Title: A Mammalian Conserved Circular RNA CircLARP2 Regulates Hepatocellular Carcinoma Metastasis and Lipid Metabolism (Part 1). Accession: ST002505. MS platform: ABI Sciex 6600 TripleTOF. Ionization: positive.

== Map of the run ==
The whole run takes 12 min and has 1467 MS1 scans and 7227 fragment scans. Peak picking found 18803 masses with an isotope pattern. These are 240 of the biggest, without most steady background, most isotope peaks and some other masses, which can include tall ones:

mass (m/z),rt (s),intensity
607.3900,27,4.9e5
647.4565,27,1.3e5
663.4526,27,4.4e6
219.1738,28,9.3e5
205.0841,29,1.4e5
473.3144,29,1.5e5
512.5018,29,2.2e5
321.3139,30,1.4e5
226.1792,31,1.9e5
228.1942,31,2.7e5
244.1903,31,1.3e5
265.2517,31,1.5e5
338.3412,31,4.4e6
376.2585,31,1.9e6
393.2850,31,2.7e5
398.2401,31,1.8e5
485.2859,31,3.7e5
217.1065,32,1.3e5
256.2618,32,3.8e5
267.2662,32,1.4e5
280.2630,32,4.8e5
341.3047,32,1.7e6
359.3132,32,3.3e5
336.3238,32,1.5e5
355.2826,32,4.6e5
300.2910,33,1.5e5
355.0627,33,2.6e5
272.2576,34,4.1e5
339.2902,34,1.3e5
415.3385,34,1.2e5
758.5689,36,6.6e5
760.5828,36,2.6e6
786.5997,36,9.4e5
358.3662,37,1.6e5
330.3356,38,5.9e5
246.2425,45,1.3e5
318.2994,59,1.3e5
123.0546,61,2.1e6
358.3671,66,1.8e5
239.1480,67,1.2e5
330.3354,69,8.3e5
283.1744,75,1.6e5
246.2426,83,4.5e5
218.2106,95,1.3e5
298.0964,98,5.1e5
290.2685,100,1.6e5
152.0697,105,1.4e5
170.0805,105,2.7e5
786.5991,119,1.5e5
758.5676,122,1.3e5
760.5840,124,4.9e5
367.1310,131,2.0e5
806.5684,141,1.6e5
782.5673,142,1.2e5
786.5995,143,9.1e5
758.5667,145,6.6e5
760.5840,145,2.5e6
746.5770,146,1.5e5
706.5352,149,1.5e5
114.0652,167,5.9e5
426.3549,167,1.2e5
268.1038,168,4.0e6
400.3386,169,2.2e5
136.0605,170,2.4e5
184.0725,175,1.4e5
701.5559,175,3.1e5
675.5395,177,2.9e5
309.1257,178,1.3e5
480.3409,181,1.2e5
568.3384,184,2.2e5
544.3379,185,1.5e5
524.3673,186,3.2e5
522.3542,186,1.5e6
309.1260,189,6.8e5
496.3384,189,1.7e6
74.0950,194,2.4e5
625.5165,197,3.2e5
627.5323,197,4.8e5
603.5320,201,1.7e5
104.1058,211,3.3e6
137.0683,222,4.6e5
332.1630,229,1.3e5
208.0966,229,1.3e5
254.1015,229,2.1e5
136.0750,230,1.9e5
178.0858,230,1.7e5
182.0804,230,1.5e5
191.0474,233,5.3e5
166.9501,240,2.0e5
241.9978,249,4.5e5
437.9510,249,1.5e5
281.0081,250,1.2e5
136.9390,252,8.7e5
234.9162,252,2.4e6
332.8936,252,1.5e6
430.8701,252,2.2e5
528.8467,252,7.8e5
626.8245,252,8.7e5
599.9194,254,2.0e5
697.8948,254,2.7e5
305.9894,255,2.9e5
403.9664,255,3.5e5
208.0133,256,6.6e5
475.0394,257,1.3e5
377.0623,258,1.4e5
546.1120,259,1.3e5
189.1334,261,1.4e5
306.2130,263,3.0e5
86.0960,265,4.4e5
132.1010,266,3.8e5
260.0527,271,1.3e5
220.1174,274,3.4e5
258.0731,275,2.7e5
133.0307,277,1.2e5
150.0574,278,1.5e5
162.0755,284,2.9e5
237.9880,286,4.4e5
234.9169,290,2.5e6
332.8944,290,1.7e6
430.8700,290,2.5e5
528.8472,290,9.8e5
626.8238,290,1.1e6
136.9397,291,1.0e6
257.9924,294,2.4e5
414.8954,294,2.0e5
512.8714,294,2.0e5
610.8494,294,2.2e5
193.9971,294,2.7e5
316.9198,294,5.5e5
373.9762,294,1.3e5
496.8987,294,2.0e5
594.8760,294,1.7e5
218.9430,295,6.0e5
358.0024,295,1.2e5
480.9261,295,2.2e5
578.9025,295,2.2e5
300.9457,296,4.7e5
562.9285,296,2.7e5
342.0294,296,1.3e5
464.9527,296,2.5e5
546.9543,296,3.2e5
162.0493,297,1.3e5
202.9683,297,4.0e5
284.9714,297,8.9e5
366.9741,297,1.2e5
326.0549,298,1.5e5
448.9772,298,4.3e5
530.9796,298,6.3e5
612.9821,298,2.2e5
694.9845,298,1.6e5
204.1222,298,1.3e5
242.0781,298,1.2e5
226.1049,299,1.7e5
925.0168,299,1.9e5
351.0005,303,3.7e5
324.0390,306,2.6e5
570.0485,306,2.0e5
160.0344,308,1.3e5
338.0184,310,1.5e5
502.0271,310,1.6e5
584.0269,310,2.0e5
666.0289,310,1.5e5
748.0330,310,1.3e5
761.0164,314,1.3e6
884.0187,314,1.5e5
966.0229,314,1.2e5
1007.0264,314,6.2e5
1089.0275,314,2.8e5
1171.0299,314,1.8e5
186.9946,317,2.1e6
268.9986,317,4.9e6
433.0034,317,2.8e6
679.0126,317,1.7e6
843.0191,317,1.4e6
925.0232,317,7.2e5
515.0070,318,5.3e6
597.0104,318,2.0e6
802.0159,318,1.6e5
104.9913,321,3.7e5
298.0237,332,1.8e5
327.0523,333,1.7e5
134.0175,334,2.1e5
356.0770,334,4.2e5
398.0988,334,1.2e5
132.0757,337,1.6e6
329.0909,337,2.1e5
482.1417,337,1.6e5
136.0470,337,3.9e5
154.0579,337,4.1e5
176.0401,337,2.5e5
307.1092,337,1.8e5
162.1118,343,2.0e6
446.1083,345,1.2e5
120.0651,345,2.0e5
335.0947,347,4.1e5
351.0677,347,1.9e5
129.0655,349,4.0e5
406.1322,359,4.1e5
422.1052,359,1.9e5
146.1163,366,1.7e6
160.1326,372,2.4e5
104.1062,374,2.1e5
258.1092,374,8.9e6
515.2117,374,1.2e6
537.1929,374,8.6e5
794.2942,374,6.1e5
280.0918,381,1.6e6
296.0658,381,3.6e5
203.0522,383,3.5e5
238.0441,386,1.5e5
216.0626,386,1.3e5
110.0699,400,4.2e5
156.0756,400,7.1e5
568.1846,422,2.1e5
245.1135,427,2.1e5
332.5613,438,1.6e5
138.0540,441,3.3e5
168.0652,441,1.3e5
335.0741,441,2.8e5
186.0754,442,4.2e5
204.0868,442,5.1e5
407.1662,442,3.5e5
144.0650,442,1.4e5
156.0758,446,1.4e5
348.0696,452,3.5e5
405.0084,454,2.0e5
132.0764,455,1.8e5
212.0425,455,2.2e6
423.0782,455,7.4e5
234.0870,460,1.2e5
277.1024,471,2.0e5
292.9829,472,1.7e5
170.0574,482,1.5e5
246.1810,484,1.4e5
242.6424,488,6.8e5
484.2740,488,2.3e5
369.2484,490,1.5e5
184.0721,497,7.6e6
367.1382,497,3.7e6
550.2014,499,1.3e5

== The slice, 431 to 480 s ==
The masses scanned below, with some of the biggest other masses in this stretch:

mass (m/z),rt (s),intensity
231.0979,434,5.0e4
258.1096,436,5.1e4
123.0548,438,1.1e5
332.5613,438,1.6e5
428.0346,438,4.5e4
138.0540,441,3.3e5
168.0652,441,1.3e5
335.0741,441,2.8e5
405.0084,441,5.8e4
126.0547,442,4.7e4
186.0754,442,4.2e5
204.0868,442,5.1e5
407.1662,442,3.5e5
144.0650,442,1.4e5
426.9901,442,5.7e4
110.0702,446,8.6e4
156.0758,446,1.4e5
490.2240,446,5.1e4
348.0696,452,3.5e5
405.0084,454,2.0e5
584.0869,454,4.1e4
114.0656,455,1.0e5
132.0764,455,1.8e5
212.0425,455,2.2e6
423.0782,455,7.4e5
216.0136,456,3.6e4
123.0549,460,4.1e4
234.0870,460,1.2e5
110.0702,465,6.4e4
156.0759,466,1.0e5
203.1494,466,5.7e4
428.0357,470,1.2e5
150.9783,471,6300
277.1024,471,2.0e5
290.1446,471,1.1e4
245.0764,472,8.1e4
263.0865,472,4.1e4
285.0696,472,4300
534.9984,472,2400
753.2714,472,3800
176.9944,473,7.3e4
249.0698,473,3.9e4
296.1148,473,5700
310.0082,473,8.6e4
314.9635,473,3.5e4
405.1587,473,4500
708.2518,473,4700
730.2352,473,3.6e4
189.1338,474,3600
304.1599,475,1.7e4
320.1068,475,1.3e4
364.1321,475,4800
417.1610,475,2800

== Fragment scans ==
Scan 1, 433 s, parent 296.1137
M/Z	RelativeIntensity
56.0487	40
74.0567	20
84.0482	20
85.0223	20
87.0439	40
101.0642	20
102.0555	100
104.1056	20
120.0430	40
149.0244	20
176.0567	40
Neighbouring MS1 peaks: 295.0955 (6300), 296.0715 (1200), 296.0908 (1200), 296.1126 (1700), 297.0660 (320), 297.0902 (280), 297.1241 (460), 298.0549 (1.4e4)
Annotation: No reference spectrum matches. Formula: undetermined. Small ions: 104.1056 C5H14NO+, 102.0555 C4H8NO2+, 87.0439 C4H7O2+, 56.0487 C3H6N+. Commonly read as 104.1056 (choline), though other structures fit. The spectrum may be mixed.

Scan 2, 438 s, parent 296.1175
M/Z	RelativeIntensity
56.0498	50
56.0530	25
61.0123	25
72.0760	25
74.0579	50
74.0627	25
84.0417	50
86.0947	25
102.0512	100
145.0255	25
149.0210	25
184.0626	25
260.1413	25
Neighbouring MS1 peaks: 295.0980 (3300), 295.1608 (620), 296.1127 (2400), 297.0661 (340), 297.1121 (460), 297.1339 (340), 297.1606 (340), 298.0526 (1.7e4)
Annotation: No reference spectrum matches. Formula: undetermined. Losses from the precursor: HCl to 260.1413. Small ions: 56.0498 C3H6N+.

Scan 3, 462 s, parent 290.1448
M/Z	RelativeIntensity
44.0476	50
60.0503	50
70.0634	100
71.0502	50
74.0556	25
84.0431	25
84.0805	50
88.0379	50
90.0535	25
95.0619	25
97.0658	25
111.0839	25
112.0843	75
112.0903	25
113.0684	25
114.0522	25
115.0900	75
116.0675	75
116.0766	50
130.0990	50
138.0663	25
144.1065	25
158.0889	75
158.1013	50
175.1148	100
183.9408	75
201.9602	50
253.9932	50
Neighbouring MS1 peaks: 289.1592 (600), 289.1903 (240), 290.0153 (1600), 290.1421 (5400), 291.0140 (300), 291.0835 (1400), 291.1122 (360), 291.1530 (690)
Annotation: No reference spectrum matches. Formula: undetermined. Losses from the precursor: C5H8O4 to 158.1013. Small ions: 97.0658 C6H9O+, 90.0535 C3H8NO2+, 88.0379 C3H6NO2+, 84.0805 C5H10N+, 71.0502 C4H7O+. Commonly read as 84.0805 (lysine or pipecolate immonium), though other structures fit.

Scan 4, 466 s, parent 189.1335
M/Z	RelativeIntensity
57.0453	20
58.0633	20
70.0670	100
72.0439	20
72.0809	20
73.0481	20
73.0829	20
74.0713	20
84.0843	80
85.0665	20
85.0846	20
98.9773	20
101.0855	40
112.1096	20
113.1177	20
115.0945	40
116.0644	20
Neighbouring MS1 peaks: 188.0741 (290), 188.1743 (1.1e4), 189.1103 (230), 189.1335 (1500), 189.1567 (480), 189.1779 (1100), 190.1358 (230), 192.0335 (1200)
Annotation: Ion formula probably C7H17N4O2+. A better scan would help confirm this. Some main peaks are unassigned, so the spectrum may be mixed. The spectrum may be mixed.

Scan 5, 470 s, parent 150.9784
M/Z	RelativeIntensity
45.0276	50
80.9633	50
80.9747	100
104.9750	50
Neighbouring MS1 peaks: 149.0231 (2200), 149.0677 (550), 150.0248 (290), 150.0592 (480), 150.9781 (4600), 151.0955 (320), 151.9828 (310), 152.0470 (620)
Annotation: Likely inorganic or metal-containing ion. Confidence 0.65.

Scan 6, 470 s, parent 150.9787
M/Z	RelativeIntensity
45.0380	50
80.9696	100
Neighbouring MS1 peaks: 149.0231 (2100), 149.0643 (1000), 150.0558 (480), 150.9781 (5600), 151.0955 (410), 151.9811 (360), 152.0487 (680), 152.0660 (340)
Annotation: The ion is C3H4O5P+. Another ion of the same compound would help confirm this. Some main peaks are unassigned, so the spectrum may be mixed.

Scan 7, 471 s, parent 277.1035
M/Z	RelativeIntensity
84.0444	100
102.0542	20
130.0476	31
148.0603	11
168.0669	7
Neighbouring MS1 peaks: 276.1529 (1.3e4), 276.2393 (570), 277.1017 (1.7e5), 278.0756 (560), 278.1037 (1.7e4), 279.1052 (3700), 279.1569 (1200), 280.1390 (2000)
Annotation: Likely .gamma.-Glutamyl-L-glutamic Acid, NC(CCC(=O)NC(CCC(=O)O)C(=O)O)C(=O)O (C10H16N2O7, [M+H]+). Confidence 0.82. Class: Carboxylic acids and derivatives.
Structure candidates for C10H16N2O7 [M+H]+, most likely first:
.gamma.-Glutamyl-L-glutamic Acid, NC(CCC(=O)NC(CCC(=O)O)C(=O)O)C(=O)O: 0.82
Glu-glu, NC(CCC(=O)O)C(=O)NC(CCC(=O)O)C(=O)O: 0.05
other: 0.13
Fragment ions:
84.0444 C4H6NO+ loss of C6H11NO6
102.0542 C4H8NO2+ loss of C6H9NO5
148.0603 C5H10NO4+ loss of C5H7NO3

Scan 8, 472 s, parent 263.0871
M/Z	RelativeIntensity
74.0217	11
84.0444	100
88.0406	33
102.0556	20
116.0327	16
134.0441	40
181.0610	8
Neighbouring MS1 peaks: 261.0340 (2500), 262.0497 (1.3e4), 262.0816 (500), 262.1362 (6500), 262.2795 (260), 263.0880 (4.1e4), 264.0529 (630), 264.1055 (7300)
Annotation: [M+H]+ of C9H14N2O7; a weak lead is NC(CCC(=O)O)C(=O)NC(CC(=O)O)C(=O)O or something close to it. Confidence 0.68. Class: Carboxylic acids and derivatives.
Fragment ions:
84.0444 C4H6NO+ loss of C5H9NO6
102.0556 C4H8NO2+ loss of C5H7NO5
134.0441 C4H8NO4+ loss of C5H7NO3
181.0610 C8H9N2O3+

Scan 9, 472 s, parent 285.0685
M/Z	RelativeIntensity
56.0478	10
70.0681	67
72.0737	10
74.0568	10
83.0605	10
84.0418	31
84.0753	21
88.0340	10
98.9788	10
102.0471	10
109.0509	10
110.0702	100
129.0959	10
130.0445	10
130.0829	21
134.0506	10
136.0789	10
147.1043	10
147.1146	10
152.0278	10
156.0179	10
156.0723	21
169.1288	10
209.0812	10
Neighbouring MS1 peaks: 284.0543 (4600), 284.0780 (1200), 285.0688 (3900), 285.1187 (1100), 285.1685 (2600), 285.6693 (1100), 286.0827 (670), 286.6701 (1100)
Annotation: Elutes with scan 8, and the two masses fit one molecule, C9H14N2O7, as [M+H]+ there and [M+Na]+ here. So this ion is probably C9H14N2NaO7+.

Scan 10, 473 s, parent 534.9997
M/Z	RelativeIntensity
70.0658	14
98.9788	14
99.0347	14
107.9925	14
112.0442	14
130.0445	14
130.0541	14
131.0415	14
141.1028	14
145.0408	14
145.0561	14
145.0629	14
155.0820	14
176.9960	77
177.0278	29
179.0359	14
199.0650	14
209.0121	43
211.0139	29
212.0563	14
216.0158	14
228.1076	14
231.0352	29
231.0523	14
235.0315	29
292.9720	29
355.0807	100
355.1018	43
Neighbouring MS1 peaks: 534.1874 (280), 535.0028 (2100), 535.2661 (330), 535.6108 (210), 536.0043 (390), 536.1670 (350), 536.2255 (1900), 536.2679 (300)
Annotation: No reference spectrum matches. Formula: undetermined. Small ions: 141.1028 C7H13N2O+, 70.0658 C4H8N+.

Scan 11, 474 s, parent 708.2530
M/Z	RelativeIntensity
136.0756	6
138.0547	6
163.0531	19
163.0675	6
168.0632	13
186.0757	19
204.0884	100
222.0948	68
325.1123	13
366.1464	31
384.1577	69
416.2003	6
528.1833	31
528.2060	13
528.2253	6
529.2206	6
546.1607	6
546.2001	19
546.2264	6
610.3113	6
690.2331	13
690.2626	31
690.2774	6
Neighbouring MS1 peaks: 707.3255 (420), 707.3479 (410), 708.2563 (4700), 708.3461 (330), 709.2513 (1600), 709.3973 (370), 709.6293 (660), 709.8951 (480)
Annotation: Ion formula probably C26H46NO21+. Another ion of the same compound would help confirm this. Confidence 0.83.
Fragment ions:
136.0756 C8H10NO+
138.0547 C7H8NO2+
163.0531 C13H7+
186.0757 C8H12NO4+
325.1123 C12H21O10+
366.1464 C25H20NO2+
384.1577 C25H22NO3+
528.2060 C24H34NO12+
528.2253 C21H38NO14+ loss of C5H8O7
546.2001 C20H36NO16+ loss of C6H10O5

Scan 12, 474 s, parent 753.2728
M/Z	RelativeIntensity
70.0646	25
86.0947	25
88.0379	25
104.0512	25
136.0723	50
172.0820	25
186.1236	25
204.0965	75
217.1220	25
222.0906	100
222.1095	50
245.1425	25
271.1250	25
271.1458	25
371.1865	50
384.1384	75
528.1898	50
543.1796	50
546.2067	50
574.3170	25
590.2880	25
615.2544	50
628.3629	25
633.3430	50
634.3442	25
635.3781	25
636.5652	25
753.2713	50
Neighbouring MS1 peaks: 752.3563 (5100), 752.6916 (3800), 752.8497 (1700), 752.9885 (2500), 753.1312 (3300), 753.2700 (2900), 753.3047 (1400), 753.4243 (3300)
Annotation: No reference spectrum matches. Formula: undetermined. Small ions: 88.0379 C3H6NO2+, 70.0646 C4H8N+. Commonly read as 70.0646 (proline immonium), though other structures fit. The spectrum may be mixed.

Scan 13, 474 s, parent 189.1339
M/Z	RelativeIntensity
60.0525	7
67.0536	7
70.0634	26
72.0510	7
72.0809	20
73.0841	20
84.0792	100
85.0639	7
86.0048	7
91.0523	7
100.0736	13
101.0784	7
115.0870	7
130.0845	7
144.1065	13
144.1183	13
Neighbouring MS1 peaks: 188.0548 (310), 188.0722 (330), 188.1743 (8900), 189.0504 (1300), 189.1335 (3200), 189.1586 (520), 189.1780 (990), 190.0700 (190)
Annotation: The ion is C7H17N4O2+. Some main peaks are unassigned, so the spectrum may be mixed. The spectrum may be mixed.

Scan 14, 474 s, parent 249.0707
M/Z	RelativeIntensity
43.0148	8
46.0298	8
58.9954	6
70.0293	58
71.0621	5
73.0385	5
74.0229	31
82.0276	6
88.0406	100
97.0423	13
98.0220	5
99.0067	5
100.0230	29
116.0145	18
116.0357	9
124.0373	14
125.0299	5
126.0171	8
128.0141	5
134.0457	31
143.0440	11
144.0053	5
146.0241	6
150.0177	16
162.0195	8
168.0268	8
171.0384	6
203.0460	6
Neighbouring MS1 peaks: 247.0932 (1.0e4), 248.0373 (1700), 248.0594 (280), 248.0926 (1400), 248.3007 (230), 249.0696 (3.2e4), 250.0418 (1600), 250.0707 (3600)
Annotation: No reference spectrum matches. Formula: undetermined. Small ions: 171.0384 C6H7N2O4+, 143.0440 C5H7N2O3+, 74.0229 C2H4NO2+, 70.0293 C3H4NO+.

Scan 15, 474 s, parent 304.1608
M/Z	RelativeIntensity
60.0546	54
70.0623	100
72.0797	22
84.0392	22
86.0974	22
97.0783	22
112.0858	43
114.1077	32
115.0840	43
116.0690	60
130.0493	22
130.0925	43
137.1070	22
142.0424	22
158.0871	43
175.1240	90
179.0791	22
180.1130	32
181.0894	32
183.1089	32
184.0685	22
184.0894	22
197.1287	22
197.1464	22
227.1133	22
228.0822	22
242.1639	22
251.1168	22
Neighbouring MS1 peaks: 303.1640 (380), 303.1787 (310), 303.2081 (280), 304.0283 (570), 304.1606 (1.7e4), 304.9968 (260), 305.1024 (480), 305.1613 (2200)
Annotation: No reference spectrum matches. Formula: undetermined. Small ions: 137.1070 C8H13N2+, 130.0493 C5H8NO3+, 86.0974 C5H12N+, 72.0797 C4H10N+. Commonly read as 86.0974 (leucine or isoleucine immonium), though other structures fit.

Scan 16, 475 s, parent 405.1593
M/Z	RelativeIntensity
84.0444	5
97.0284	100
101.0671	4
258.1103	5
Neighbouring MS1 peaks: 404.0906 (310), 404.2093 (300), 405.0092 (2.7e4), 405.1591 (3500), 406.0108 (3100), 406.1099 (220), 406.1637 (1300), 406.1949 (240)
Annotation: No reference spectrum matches. Tentative formulas, best first: C19H25N4O4S+, score 0.11. Small ions: 84.0444 C4H6NO+. The spectrum may be mixed.

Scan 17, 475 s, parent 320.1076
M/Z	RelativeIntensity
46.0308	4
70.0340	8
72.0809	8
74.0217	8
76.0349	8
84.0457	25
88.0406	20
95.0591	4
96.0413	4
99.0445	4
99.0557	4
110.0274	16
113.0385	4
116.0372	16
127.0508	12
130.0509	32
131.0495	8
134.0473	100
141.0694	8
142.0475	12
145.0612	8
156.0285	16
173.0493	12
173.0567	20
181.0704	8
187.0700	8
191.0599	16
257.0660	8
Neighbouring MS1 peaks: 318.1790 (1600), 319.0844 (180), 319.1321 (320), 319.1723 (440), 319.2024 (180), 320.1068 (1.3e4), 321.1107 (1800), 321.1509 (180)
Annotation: Ion formula probably C11H18N3O8+. Confidence 0.56.
Structure candidates for C11H17N3O8 [M+H]+, most likely first:
Ala-Asp-Asp, CC(N)C(=O)NC(CC(=O)O)C(=O)NC(CC(=O)O)C(=O)O: 0.06
Asp-Gly-Glu, NC(CC(=O)O)C(=O)NCC(=O)NC(CCC(=O)O)C(=O)O: 0.06
NC(CCC(=O)NCC(=O)NC(CC(=O)O)C(=O)O)C(=O)O (in silico): 0.06
Asp-Ala-Asp, CC(NC(=O)C(N)CC(=O)O)C(=O)NC(CC(=O)O)C(=O)O: 0.06
other: 0.76
Fragment ions:
72.0809 C4H10N+
95.0591 C5H7N2+
99.0445 C5H7O2+
99.0557 C4H7N2O+
113.0385 C9H5+
127.0508 C5H7N2O2+ loss of C6H11NO6
130.0509 C5H8NO3+ loss of C6H10N2O5
131.0495 C9H7O+
145.0612 C5H9N2O3+ loss of C6H9NO5
156.0285 C6H6NO4+ loss of C5H12N2O4
173.0567 C6H9N2O4+ loss of C5H9NO4
181.0704 C6H13O6+ loss of C5H5N3O2
187.0700 C7H11N2O4+ loss of C4H7NO4

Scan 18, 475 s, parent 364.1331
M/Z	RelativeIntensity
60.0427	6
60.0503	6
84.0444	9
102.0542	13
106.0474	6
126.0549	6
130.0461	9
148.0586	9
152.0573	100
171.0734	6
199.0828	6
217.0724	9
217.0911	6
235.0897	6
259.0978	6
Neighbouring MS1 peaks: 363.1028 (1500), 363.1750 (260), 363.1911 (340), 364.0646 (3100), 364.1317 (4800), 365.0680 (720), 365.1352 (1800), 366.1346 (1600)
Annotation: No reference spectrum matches. Formula: undetermined. Small ions: 102.0542 C4H8NO2+, 84.0444 C4H6NO+.

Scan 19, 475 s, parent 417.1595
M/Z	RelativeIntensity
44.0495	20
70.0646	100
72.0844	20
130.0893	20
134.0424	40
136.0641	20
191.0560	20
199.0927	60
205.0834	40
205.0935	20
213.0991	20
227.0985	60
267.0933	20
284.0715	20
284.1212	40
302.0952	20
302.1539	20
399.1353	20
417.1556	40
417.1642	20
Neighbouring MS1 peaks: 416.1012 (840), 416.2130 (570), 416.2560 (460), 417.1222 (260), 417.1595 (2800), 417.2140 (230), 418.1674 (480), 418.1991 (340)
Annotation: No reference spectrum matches. Formula: undetermined. Small ions: 70.0646 C4H8N+, 44.0495 C2H6N+. Commonly read as 70.0646 (proline immonium), though other structures fit.

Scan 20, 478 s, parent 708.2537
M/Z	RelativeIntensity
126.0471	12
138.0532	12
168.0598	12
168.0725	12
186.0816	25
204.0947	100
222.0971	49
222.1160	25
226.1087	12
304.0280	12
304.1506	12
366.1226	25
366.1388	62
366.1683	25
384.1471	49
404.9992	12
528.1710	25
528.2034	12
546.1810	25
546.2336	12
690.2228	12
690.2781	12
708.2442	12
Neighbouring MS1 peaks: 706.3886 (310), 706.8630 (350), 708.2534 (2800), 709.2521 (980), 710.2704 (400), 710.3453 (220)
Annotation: Ion formula probably C26H46NO21+. Another ion of the same compound would help confirm this. Confidence 0.76.
Fragment ions:
222.0971 C8H16NO6+
226.1087 C11H16NO4+
304.0280 C10H10NO10+
366.1226 C10H24NO13+
366.1388 C14H24NO10+
366.1683 C22H24NO4+
384.1471 C14H26NO11+
528.1710 C23H30NO13+
546.1810 C23H32NO14+

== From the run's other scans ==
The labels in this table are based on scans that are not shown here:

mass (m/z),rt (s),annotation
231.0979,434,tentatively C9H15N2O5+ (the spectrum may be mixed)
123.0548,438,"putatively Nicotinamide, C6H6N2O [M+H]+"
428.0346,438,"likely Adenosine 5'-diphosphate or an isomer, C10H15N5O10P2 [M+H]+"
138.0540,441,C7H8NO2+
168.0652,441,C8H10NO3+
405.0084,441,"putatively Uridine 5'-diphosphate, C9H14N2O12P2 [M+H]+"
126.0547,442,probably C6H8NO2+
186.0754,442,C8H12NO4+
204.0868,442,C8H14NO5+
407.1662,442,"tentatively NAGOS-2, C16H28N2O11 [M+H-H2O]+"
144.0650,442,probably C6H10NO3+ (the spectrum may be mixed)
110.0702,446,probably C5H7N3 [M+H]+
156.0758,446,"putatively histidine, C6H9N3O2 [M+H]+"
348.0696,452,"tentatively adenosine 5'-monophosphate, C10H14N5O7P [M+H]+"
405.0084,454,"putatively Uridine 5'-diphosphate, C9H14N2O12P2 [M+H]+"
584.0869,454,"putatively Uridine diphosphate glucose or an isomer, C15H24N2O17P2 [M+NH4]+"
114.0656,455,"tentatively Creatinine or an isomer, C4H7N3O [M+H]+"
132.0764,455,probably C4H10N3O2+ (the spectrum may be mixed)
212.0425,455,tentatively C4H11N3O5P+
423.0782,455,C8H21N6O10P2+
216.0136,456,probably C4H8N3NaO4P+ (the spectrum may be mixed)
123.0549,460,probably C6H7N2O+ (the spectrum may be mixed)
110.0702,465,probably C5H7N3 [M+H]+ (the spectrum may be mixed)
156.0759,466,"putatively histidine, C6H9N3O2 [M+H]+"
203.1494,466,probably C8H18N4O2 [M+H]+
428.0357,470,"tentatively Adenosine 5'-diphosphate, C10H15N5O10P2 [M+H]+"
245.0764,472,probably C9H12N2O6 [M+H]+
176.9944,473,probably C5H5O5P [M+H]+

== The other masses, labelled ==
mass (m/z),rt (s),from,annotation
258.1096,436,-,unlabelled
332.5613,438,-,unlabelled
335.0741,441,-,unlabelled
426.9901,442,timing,probably [M+Na]+ of the molecule that gives 405.0084 (putatively Uridine 5'-diphosphate)
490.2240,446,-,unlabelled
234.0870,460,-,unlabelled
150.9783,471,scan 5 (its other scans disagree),probably an inorganic or metal-containing ion
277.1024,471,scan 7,"likely .gamma.-Glutamyl-L-glutamic Acid, C10H16N2O7 [M+H]+"
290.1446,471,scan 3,unlabelled
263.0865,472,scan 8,"tentatively NC(CCC(=O)O)C(=O)NC(CC(=O)O)C(=O)O or an isomer, C9H14N2O7 [M+H]+"
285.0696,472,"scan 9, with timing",probably [M+Na]+ of the molecule that gives 263.0865 (tentatively NC(CCC(=O)O)C(=O)NC(CC(=O)O)C(=O)O or an isomer)
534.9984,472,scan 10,unlabelled
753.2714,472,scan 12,unlabelled
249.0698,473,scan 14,unlabelled
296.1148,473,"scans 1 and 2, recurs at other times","unlabelled (perhaps background, or a peak's tail)"
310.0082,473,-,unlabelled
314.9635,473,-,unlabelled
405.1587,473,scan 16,unlabelled
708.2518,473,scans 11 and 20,tentatively C26H46NO21+
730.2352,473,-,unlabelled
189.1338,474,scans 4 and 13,tentatively C7H17N4O2+ (the spectrum may be mixed)
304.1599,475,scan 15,unlabelled
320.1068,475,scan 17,tentatively C11H18N3O8+
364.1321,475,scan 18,unlabelled
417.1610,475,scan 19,unlabelled

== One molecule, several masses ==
- At 441 s, 2 masses probably come from one molecule, putatively Uridine 5'-diphosphate (C9H14N2O12P2): 405.0084 [M+H]+ and 426.9901 [M+Na]+.
- At 472 s, 2 masses probably come from one molecule, tentatively NC(CCC(=O)O)C(=O)NC(CC(=O)O)C(=O)O or an isomer (C9H14N2O7): 263.0865 [M+H]+ and 285.0696 [M+Na]+.